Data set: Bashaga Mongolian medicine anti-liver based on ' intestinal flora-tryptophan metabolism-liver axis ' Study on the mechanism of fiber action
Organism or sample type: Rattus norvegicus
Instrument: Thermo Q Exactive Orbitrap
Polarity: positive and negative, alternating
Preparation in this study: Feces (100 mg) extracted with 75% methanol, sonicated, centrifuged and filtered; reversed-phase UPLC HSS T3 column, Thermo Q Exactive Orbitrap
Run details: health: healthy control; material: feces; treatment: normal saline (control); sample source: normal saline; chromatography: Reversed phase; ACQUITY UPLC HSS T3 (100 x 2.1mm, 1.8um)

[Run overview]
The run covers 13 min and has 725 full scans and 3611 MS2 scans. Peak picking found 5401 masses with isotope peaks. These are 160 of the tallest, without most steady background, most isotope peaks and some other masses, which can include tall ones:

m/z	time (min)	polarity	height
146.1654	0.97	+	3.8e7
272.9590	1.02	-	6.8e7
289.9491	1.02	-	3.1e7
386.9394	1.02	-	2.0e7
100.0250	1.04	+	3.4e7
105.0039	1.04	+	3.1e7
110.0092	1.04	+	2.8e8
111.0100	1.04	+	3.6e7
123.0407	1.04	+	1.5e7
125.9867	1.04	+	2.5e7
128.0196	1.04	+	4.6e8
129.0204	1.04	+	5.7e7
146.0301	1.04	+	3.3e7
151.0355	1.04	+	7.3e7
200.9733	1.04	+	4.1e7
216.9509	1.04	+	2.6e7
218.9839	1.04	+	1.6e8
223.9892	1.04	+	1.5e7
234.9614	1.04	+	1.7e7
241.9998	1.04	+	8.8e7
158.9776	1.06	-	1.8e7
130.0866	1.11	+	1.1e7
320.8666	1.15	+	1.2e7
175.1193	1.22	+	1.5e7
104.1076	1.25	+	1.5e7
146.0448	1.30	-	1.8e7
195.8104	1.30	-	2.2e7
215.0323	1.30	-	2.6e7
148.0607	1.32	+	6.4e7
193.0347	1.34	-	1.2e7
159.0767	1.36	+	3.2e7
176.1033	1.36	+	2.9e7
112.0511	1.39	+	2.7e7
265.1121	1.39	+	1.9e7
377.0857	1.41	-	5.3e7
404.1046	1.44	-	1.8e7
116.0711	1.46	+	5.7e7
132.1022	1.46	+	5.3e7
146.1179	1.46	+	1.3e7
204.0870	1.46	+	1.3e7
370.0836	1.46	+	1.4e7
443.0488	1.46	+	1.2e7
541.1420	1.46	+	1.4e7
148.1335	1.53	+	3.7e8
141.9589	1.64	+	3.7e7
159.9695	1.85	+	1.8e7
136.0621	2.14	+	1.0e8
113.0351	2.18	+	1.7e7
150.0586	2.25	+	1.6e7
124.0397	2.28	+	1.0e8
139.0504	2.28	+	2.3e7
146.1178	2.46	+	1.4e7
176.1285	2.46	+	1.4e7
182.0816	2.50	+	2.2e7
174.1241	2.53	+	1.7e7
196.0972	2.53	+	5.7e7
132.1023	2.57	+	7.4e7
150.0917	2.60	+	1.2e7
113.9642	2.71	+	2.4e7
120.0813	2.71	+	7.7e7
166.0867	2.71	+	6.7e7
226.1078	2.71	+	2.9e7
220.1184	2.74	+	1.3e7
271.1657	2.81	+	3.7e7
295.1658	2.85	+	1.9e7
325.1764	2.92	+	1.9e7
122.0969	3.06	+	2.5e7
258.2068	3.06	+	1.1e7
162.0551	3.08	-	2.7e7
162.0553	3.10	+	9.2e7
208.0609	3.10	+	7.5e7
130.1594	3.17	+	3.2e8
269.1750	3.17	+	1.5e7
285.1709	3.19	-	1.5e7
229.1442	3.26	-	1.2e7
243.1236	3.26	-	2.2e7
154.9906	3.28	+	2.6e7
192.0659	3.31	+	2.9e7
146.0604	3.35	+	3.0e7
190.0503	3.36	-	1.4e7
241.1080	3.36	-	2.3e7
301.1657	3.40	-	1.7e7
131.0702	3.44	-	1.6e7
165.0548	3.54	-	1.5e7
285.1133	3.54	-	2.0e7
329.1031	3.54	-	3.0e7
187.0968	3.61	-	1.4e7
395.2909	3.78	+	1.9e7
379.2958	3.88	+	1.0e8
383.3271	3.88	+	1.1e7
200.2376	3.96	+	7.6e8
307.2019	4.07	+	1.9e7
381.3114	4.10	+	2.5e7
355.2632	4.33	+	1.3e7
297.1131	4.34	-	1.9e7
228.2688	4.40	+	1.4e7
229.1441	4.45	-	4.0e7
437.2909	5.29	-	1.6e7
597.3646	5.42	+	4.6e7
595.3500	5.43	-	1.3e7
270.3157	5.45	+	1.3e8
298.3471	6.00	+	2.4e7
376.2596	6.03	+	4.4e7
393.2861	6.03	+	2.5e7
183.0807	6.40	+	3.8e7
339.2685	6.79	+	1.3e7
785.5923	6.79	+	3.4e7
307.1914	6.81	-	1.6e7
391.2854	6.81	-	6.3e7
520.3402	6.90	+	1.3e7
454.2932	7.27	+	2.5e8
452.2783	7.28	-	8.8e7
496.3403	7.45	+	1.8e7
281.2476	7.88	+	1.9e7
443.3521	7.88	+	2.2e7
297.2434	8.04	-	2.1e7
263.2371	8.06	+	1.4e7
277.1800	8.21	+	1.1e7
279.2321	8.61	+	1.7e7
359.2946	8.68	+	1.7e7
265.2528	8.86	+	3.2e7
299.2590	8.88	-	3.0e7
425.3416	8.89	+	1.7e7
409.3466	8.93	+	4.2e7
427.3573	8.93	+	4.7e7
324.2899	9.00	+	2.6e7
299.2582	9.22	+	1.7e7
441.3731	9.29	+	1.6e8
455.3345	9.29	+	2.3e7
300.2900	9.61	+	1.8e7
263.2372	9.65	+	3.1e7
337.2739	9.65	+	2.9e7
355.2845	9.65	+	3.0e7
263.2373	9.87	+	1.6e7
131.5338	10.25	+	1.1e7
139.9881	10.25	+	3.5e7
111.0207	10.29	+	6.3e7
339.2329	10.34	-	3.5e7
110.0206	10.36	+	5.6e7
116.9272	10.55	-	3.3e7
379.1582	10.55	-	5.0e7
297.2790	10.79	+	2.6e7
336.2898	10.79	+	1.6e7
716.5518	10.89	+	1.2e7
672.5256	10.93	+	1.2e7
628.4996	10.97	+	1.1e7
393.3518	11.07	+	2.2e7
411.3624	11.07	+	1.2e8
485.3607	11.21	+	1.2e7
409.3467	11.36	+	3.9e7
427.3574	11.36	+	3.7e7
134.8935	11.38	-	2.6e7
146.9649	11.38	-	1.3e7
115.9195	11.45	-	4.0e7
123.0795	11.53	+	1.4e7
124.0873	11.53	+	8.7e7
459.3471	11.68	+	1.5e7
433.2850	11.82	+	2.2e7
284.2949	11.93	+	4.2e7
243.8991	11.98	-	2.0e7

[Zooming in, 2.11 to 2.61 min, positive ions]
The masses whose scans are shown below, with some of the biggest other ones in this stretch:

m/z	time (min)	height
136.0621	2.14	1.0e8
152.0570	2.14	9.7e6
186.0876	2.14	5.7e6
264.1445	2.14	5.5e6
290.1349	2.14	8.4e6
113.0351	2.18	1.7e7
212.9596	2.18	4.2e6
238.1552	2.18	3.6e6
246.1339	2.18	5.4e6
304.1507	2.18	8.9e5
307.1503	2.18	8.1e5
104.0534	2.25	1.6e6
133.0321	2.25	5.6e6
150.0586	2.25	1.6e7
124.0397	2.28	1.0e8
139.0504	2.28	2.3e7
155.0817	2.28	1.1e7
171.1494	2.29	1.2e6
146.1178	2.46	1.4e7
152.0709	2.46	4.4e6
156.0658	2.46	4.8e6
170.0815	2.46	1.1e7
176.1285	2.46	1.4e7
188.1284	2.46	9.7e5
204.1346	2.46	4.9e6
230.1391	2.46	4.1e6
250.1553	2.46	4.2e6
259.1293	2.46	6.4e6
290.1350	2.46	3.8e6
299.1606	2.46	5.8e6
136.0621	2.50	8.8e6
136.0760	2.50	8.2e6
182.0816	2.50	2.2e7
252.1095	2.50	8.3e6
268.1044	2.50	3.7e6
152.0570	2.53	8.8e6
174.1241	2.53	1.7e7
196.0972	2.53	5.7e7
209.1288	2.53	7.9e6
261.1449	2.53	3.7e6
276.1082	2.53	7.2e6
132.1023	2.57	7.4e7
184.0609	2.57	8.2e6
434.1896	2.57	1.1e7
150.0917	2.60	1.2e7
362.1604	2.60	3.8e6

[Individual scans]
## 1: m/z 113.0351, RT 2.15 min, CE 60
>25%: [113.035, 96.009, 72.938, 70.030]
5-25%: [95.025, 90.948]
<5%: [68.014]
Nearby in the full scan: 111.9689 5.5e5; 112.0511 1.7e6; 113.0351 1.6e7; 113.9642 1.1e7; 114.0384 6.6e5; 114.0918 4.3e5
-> Uracil, C4H4N2O2, [M+H]+, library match (level 2). SMILES O=c1cc[nH]c(=O)[nH]1. Belongs to Organoheterocyclic compounds / Diazines.
Fragment ions: 113.035 = C4H5N2O2+ (precursor); 96.009 = C4H2NO2+ loss of NH3; 95.025 = C4H3N2O+ loss of H2O; 70.030 = C3H4NO+ loss of HNCO; 68.014 = C3H2NO+ loss of CH3NO

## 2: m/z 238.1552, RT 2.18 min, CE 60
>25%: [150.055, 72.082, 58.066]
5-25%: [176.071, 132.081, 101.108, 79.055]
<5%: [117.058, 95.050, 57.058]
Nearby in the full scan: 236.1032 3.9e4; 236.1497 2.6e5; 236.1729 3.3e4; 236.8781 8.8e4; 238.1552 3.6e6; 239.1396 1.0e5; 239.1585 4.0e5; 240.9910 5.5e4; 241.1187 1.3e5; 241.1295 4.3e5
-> Ion C12H20N3O2+, likely [M+H]+ of C12H19N3O2; structure open. Estimated probability 0.99. Class: Benzene and substituted derivatives.
Fragment ions: 150.055 = C8H8NO2+ loss of C4H12N2; 132.081 = C9H10N+ loss of C3H10N2O2; 101.108 = C5H13N2+ loss of C7H7NO2; 95.050 = C6H7O+ loss of C6H13N3O; 79.055 = C6H7+ loss of C6H13N3O2; 72.082 = C4H10N+ loss of C8H10N2O2; 58.066 = C3H8N+ loss of C9H12N2O2

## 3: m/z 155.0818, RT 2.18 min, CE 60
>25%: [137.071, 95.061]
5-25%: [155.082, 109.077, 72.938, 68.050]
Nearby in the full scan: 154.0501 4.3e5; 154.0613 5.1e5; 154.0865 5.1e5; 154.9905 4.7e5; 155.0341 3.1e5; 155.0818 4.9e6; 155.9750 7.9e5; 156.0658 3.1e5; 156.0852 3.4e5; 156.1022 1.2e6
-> Ion C7H11N2O2+, likely [M+H]+ of C7H10N2O2; structure open. Estimated probability 0.99.
Structure candidates for C7H10N2O2 [M+H]+, most likely first: 3-(1-methylimidazol-4-yl)propanoic acid, Cn1cnc(CCC(=O)O)c1 (23%); not listed (77%)
Fragment ions: 155.082 = C7H11N2O2+ (precursor); 137.071 = C7H9N2O+ loss of H2O; 109.077 = C6H9N2+ loss of CH2O2; 95.061 = C5H7N2+ loss of C2H4O2; 68.050 = C4H6N+ loss of C3H5NO2

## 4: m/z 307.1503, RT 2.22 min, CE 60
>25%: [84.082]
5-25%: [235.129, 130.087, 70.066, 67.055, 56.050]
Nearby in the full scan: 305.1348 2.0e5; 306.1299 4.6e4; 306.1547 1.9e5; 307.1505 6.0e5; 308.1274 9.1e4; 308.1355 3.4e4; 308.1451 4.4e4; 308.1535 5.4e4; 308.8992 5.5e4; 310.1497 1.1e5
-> Ion C12H23N2O7+, likely [M+H]+ of C12H22N2O7; structure open. Estimated probability 0.87. Class: Carboxylic acids and derivatives. This scan alone may not settle the call.
Fragment ions: 235.129 = C9H19N2O5+ loss of C3H4O2; 130.087 = C6H12NO2+ loss of C6H11NO5; 84.082 = C5H10N+; 70.066 = C4H8N+; 67.055 = C5H7+; 56.050 = C3H6N+

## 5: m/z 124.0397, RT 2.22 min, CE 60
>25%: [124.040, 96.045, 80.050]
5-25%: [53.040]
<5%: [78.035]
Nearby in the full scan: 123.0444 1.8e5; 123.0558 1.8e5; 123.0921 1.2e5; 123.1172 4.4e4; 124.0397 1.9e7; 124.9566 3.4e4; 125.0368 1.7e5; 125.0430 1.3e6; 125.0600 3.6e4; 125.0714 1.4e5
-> nicotinic acid, C6H5NO2, [M+H]+, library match (level 2). SMILES O=C(O)c1cccnc1 The spectrum does not separate it from Isonicotinic acid (O=C(O)c1ccncc1). (Pyridines and derivatives).
Fragment ions: 124.040 = C6H6NO2+ (precursor); 96.045 = C5H6NO+ loss of CO; 80.050 = C5H6N+ loss of CO2; 78.035 = C5H4N+ loss of CH2O2; 53.040 = C4H5+ loss of C2HNO2

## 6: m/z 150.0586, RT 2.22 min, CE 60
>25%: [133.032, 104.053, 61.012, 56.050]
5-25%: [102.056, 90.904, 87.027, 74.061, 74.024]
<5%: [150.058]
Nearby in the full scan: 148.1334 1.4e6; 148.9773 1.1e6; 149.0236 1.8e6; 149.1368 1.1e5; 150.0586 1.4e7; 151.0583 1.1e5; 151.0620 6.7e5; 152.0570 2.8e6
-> [M+H]+, C5H11NO2S, CSCCC(N)C(=O)O, Methionine [level 2]. (Organic acids and derivatives > Carboxylic acids and derivatives).
Fragment ions: 150.058 = C5H12NO2S+ (precursor); 133.032 = C5H9O2S+ loss of NH3; 104.053 = C4H10NS+ loss of CH2O2; 102.056 = C4H8NO2+ loss of CH4S; 87.027 = C4H7S+ loss of CH5NO2; 74.061 = C3H8NO+ loss of C2H4OS; 74.024 = C2H4NO2+ loss of C3H8S; 61.012 = C2H5S+ loss of C3H7NO2; 56.050 = C3H6N+ loss of C2H6O2S

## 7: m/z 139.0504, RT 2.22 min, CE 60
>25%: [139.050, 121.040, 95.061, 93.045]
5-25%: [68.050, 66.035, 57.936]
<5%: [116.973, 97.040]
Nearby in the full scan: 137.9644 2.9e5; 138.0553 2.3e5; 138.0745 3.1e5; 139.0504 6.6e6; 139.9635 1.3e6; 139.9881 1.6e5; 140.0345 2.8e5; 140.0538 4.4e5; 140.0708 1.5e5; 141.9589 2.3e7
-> C6H6N2O2, seen as [M+H]+. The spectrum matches Urocanic acid, O=C(O)C=Cc1cnc[nH]1 (MSI level 2). Compound class: Azoles.
Fragment ions: 139.050 = C6H7N2O2+ (precursor); 121.040 = C6H5N2O+ loss of H2O; 97.040 = C4H5N2O+ loss of C2H2O; 95.061 = C5H7N2+ loss of CO2; 93.045 = C5H5N2+ loss of CH2O2; 68.050 = C4H6N+ loss of C2HNO2; 66.035 = C4H4N+ loss of C2H3NO2

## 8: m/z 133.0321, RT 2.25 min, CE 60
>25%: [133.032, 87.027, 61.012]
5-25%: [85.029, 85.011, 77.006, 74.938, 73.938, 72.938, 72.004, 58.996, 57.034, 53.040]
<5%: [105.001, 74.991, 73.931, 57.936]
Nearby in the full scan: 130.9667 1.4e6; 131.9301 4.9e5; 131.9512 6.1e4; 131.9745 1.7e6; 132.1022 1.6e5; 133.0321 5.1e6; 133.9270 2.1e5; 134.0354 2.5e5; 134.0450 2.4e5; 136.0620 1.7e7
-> Appears at about the same time as scan 6, and together they fit one molecule, C5H11NO2S, as [M+H]+ there and [M+H-NH3]+ here. That would make the ion C5H9O2S+.
Fragment ions: 133.032 = C5H9O2S+ (precursor); 105.001 = C3H5O2S+ loss of C2H4; 87.027 = C4H7S+ loss of CH2O2; 85.029 = C4H5O2+ loss of CH4S; 85.011 = C4H5S+ loss of CH4O2; 77.006 = C2H5OS+ loss of C3H4O; 74.991 = C2H3OS+ loss of C3H6O; 61.012 = C2H5S+ loss of C3H4O2; 58.996 = C2H3S+ loss of C3H6O2; 57.034 = C3H5O+ loss of C2H4OS; 53.040 = C4H5+ loss of CH4O2S

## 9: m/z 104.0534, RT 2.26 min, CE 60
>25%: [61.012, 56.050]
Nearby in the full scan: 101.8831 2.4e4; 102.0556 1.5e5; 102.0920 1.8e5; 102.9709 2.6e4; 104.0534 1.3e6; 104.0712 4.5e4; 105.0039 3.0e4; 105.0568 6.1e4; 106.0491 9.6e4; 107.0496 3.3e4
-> Appears at about the same time as scan 6, whose fragments include this mass, so it may be a piece broken off in the ion source. From this scan alone: Composition C4H10NS+; not identified further. Possibly formed in the source. Estimated probability 1.00.
Fragment ions: 61.012 = C2H5S+ loss of C2H5N; 56.050 = C3H6N+ loss of CH4S

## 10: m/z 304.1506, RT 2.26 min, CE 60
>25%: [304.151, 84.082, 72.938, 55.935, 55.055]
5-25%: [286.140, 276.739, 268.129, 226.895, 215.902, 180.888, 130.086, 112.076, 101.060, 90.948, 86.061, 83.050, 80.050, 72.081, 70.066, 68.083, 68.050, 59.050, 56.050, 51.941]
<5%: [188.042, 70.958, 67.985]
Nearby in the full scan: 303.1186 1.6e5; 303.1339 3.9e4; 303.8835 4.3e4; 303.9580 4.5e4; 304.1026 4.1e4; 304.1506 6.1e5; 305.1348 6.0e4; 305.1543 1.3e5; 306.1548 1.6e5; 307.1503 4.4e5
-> Best ion formula, uncertain: C12H22N3O6+. This spectrum alone may not be enough to confirm it. Estimated probability 0.76.
Fragment ions: 304.151 = C12H22N3O6+ (precursor); 286.140 = C12H20N3O5+ loss of H2O; 130.086 = C6H12NO2+ loss of C6H10N2O4; 112.076 = C6H10NO+ loss of C6H12N2O5; 101.060 = C5H9O2+; 86.061 = C4H8NO+; 84.082 = C5H10N+; 83.050 = C5H7O+; 80.050 = C5H6N+; 72.081 = C4H10N+; 70.066 = C4H8N+; 68.050 = C4H6N+; 59.050 = C3H7O+; 56.050 = C3H6N+; 55.055 = C4H7+

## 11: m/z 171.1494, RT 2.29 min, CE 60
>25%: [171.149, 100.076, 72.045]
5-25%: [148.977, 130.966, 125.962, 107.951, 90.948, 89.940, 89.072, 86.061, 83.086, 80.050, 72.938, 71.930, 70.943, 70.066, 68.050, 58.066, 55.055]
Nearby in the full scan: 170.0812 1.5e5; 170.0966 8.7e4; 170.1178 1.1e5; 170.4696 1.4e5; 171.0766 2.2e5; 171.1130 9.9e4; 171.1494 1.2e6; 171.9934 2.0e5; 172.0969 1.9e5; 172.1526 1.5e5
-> Composition C9H19N2O+; not identified further. Estimated probability 0.98.
Fragment ions: 171.149 = C9H19N2O+ (precursor); 100.076 = C5H10NO+ loss of C4H9N; 89.072 = C3H9N2O+ loss of C6H10; 86.061 = C4H8NO+ loss of C5H11N; 83.086 = C6H11+ loss of C3H8N2O; 80.050 = C5H6N+; 72.045 = C3H6NO+ loss of C6H13N; 70.066 = C4H8N+ loss of C5H11NO; 68.050 = C4H6N+ loss of C5H13NO; 58.066 = C3H8N+ loss of C6H11NO; 55.055 = C4H7+ loss of C5H12N2O

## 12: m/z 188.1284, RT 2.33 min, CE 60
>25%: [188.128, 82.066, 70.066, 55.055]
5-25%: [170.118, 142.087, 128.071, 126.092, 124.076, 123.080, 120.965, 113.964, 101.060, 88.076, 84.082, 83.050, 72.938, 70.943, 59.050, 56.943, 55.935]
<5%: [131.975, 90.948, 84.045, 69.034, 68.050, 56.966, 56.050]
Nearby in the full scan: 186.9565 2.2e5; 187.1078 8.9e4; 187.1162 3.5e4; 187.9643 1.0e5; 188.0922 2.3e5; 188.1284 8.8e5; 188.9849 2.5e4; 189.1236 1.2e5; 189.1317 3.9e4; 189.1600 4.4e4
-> Composition C9H18NO3+; not identified further. Estimated probability 0.96.
Fragment ions: 188.128 = C9H18NO3+ (precursor); 170.118 = C9H16NO2+ loss of H2O; 142.087 = C7H12NO2+ loss of C2H6O; 128.071 = C6H10NO2+ loss of C3H8O; 126.092 = C7H12NO+ loss of C2H6O2; 124.076 = C7H10NO+; 101.060 = C5H9O2+ loss of C4H9NO; 88.076 = C4H10NO+ loss of C5H8O2; 84.082 = C5H10N+ loss of C4H8O3; 84.045 = C4H6NO+ loss of C5H12O2; 83.050 = C5H7O+ loss of C4H11NO2; 82.066 = C5H8N+ loss of C4H10O3; 70.066 = C4H8N+ loss of C5H10O3; 69.034 = C4H5O+ loss of C5H13NO2; 68.050 = C4H6N+ loss of C5H12O3; 59.050 = C3H7O+ loss of C6H11NO2; 56.050 = C3H6N+ loss of C6H12O3; 55.055 = C4H7+ loss of C5H11NO3

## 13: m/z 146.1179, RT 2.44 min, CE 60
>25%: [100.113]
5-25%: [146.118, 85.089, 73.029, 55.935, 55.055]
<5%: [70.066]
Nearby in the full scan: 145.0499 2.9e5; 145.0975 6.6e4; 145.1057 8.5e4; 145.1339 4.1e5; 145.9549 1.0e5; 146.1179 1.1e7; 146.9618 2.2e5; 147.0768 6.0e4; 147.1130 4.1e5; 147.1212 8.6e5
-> Composition C7H16NO2+; not identified further. Estimated probability 1.00. Class: Carboxylic acids and derivatives.
Fragment ions: 146.118 = C7H16NO2+ (precursor); 100.113 = C6H14N+ loss of CH2O2; 73.029 = C3H5O2+ loss of C4H11N; 70.066 = C4H8N+ loss of C3H8O2; 55.055 = C4H7+ loss of C3H9NO2

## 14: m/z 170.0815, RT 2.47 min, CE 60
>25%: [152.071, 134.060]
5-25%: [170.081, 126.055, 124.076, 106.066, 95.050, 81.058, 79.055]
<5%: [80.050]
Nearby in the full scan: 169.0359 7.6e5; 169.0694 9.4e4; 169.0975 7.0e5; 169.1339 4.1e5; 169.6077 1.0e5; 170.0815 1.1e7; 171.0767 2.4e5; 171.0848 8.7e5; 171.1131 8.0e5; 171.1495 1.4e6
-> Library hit: pyridoxine; C8H11NO3; [M+H]+; Cc1ncc(CO)c(CO)c1O. Class: Organoheterocyclic compounds / Pyridines and derivatives.
Fragment ions: 170.081 = C8H12NO3+ (precursor); 152.071 = C8H10NO2+ loss of H2O; 134.060 = C8H8NO+ loss of 2 H2O; 124.076 = C7H10NO+ loss of CH2O2; 106.066 = C7H8N+ loss of CH2O2 + H2O; 80.050 = C5H6N+ loss of C3H6O3; 79.055 = C6H7+ loss of C2H5NO3

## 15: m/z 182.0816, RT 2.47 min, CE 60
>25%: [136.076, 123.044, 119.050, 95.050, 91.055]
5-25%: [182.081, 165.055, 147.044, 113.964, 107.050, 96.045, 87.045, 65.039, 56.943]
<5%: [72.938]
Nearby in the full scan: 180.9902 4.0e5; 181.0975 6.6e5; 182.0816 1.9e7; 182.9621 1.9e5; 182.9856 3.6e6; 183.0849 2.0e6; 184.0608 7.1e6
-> Tyrosine, C9H11NO3, [M+H]+, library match (level 2). SMILES NC(Cc1ccc(O)cc1)C(=O)O. Belongs to Carboxylic acids and derivatives.
Fragment ions: 182.081 = C9H12NO3+ (precursor); 165.055 = C9H9O3+ loss of NH3; 147.044 = C9H7O2+ loss of H2O + NH3; 136.076 = C8H10NO+ tyrosine immonium; 123.044 = C7H7O2+ loss of C2H5NO; 119.050 = C8H7O+ loss of CH5NO2; 107.050 = C7H7O+ hydroxybenzyl; 95.050 = C6H7O+ (piece *c1ccc(O)cc1); 91.055 = C7H7+ benzyl/tropylium; 65.039 = C5H5+ loss of C4H7NO3

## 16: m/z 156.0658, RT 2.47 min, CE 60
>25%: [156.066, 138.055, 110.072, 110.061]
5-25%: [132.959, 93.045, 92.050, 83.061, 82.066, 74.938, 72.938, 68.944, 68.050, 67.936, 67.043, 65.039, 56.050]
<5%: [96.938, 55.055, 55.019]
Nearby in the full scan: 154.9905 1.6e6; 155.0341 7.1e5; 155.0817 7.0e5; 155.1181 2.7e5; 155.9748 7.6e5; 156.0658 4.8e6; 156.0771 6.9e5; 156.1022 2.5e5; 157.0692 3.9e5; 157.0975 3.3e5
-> Ion C7H10NO3+, likely [M+H]+ of C7H9NO3; structure open. Estimated probability 0.92.
Fragment ions: 156.066 = C7H10NO3+ (precursor); 138.055 = C7H8NO2+ loss of H2O; 110.061 = C6H8NO+ loss of CH2O2; 92.050 = C6H6N+ loss of CH2O2 + H2O; 82.066 = C5H8N+ loss of C2H2O3; 68.050 = C4H6N+ loss of C3H4O3; 65.039 = C5H5+ loss of C2H5NO3; 56.050 = C3H6N+ loss of C4H4O3; 55.055 = C4H7+ loss of C3H3NO3; 55.019 = C3H3O+ loss of C4H7NO2

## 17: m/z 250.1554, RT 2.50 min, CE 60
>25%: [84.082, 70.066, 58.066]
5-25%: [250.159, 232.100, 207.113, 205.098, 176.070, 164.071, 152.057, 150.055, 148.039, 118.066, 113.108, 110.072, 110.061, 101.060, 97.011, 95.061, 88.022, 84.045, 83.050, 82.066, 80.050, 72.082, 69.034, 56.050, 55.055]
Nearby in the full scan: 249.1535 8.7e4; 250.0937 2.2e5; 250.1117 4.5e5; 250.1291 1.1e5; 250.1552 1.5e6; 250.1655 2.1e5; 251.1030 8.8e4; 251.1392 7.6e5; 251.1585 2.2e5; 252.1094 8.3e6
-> Ion C13H20N3O2+, likely [M+H]+ of C13H19N3O2; structure open. Estimated probability 0.84.
Fragment ions: 250.159 = C13H20N3O2+ (precursor); 207.113 = C11H15N2O2+ loss of C2H5N; 205.098 = C11H13N2O2+ loss of C2H7N; 164.071 = C9H10NO2+ loss of C4H10N2; 150.055 = C8H8NO2+ loss of C5H12N2; 148.039 = C8H6NO2+ loss of C5H14N2; 118.066 = C8H8N+ loss of C5H12N2O2; 113.108 = C6H13N2+ loss of C7H7NO2; 110.072 = C5H8N3+ loss of C8H12O2; 110.061 = C6H8NO+ loss of C7H12N2O; 101.060 = C5H9O2+ loss of C8H11N3; 95.061 = C5H7N2+ loss of C8H13NO2; 84.082 = C5H10N+ loss of C8H10N2O2; 84.045 = C4H6NO+ loss of C9H14N2O; 83.050 = C5H7O+ loss of C8H13N3O; 82.066 = C5H8N+ loss of C8H12N2O2; 80.050 = C5H6N+ loss of C8H14N2O2; 72.082 = C4H10N+ loss of C9H10N2O2; 70.066 = C4H8N+ loss of C9H12N2O2; 69.034 = C4H5O+ loss of C9H15N3O; 58.066 = C3H8N+ loss of C10H12N2O2; 56.050 = C3H6N+ loss of C10H14N2O2; 55.055 = C4H7+ loss of C9H13N3O2

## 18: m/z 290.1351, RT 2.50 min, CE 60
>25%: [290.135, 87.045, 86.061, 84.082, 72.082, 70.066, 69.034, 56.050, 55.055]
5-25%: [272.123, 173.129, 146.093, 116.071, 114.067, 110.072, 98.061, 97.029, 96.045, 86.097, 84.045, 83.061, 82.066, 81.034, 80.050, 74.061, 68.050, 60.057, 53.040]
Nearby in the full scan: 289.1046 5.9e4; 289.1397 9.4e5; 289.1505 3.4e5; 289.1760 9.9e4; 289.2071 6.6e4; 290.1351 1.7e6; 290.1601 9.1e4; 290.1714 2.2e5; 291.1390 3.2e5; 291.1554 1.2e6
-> Composition C11H20N3O6+; not identified further. This scan alone may not settle the call. Estimated probability 0.96.
Fragment ions: 290.135 = C11H20N3O6+ (precursor); 173.129 = C8H17N2O2+ loss of C3H3NO4; 146.093 = C5H12N3O2+ loss of C6H8O4; 116.071 = C5H10NO2+ loss of C6H10N2O4; 114.067 = C4H8N3O+ loss of C7H12O5; 110.072 = C5H8N3+ loss of C6H12O6; 98.061 = C5H8NO+ loss of C6H12N2O5; 97.029 = C5H5O2+ loss of C6H15N3O4; 96.045 = C5H6NO+ loss of C6H14N2O5; 87.045 = C4H7O2+; 86.097 = C5H12N+; 86.061 = C4H8NO+; 84.082 = C5H10N+; 84.045 = C4H6NO+; 83.061 = C4H7N2+; 82.066 = C5H8N+; 81.034 = C5H5O+; 80.050 = C5H6N+; 74.061 = C3H8NO+; 72.082 = C4H10N+; 70.066 = C4H8N+; 69.034 = C4H5O+; 68.050 = C4H6N+; 56.050 = C3H6N+; 55.055 = C4H7+; 53.040 = C4H5+

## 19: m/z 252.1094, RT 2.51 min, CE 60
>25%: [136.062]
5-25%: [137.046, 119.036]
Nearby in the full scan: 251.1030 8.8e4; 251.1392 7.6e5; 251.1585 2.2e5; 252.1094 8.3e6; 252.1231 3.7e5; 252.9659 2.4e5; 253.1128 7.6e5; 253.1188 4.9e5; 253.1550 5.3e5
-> Putatively Deoxyadenosine (C10H13N5O3, [M+H]+): Nc1ncnc2c1ncn2C1CC(O)C(CO)O1 Ambiguous: cordycepin (Nc1ncnc2c1ncn2C1OC(CO)CC1O) fits too. Class: Nucleosides, nucleotides, and analogues / Purine nucleosides.
Fragment ions: 137.046 = C5H5N4O+ loss of C5H9NO2; 136.062 = C5H6N5+ loss of C5H8O3; 119.036 = C5H3N4+ loss of C5H11NO3

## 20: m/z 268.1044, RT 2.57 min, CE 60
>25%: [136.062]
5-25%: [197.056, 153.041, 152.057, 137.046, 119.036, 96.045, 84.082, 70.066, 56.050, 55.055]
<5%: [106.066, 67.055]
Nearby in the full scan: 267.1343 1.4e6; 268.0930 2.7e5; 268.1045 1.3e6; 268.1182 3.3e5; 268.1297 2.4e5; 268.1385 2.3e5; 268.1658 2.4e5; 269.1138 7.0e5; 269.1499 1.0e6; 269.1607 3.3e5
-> [M+H]+ of C10H13N5O4, probably Adenosine, Nc1ncnc2c1ncn2C1OC(CO)C(O)C1O. Estimated probability 0.81. The spectrum may be mixed.
Structure candidates for C10H13N5O4 [M+H]+, most likely first: Adenosine, Nc1ncnc2c1ncn2C1OC(CO)C(O)C1O (81%); not listed (19%)
Fragment ions: 197.056 = C8H9N2O4+ loss of C2H5N3; 153.041 = C5H5N4O2+ loss of C5H9NO2; 152.057 = C5H6N5O+ loss of C5H8O3; 137.046 = C5H5N4O+ loss of C5H9NO3; 136.062 = C5H6N5+ protonated adenine; 119.036 = C5H3N4+ loss of C5H11NO4; 106.066 = C7H8N+ loss of C3H6N4O4; 96.045 = C5H6NO+ loss of C5H8N4O3; 84.082 = C5H10N+ loss of C5H4N4O4; 70.066 = C4H8N+ loss of C6H6N4O4; 67.055 = C5H7+; 56.050 = C3H6N+; 55.055 = C4H7+

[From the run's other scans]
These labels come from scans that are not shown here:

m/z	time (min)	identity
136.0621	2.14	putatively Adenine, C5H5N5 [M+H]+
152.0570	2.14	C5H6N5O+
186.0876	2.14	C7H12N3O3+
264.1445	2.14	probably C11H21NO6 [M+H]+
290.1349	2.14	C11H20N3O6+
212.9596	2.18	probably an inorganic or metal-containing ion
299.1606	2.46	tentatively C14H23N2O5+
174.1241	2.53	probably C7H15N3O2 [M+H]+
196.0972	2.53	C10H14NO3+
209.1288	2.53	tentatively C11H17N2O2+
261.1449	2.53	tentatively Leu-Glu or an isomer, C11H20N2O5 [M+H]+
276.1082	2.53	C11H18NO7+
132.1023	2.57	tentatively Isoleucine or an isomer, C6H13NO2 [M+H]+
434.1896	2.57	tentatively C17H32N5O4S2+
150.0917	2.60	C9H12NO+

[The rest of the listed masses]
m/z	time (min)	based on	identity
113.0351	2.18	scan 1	putatively Uracil, C4H4N2O2 [M+H]+
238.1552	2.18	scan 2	probably C12H19N3O2 [M+H]+
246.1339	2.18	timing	probably [M+H-H2O]+ of the molecule that gives 264.1445 (C11H21NO6)
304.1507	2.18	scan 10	tentatively C12H22N3O6+
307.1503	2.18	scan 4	probably C12H22N2O7 [M+H]+
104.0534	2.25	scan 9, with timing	C4H10NS+, probably an in-source fragment of the molecule that gives 150.0586 (putatively Methionine)
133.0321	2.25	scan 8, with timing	probably [M+H-NH3]+ of the molecule that gives 150.0586 (putatively Methionine)
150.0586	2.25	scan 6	putatively Methionine, C5H11NO2S [M+H]+
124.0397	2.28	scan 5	putatively nicotinic acid or an isomer, C6H5NO2 [M+H]+
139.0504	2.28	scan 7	putatively Urocanic acid, C6H6N2O2 [M+H]+
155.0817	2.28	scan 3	probably C7H10N2O2 [M+H]+
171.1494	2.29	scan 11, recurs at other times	C9H19N2O+ (perhaps background, or a peak's tail)
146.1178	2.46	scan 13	C7H16NO2+
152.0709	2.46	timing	probably [M+H-H2O]+ of the molecule that gives 170.0815 (putatively pyridoxine)
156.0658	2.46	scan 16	probably C7H9NO3 [M+H]+
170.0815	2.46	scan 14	putatively pyridoxine, C8H11NO3 [M+H]+
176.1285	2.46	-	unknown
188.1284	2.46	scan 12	C9H18NO3+
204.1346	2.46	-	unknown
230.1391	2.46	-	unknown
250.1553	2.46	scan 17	probably C13H19N3O2 [M+H]+
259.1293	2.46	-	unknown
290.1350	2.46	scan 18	probably C11H20N3O6+
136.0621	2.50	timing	probably an in-source fragment of the molecule that gives 252.1095 (putatively Deoxyadenosine or an isomer)
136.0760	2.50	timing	probably an in-source fragment of the molecule that gives 182.0816 (putatively Tyrosine)
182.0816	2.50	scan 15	putatively Tyrosine, C9H11NO3 [M+H]+
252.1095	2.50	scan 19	putatively Deoxyadenosine or an isomer, C10H13N5O3 [M+H]+
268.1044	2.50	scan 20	likely Adenosine, C10H13N5O4 [M+H]+ (the spectrum may be mixed)
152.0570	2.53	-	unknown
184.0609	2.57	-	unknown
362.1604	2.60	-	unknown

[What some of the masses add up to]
- At 2.14 min, 2 masses probably come from one molecule, C11H21NO6: 264.1445 [M+H]+ and 246.1339 [M+H-H2O]+.
- At 2.25 min, 3 masses probably come from one molecule, putatively Methionine (C5H11NO2S): 150.0586 [M+H]+, 133.0321 [M+H-NH3]+ and 104.0534 fragment.
- At 2.46 min, 2 masses probably come from one molecule, putatively pyridoxine (C8H11NO3): 170.0815 [M+H]+ and 152.0709 [M+H-H2O]+.
- At 2.50 min, 2 masses probably come from one molecule, putatively Tyrosine (C9H11NO3): 182.0816 [M+H]+ and 136.0760 fragment.
- At 2.50 min, 2 masses probably come from one molecule, putatively Deoxyadenosine or an isomer (C10H13N5O3): 252.1095 [M+H]+ and 136.0621 fragment.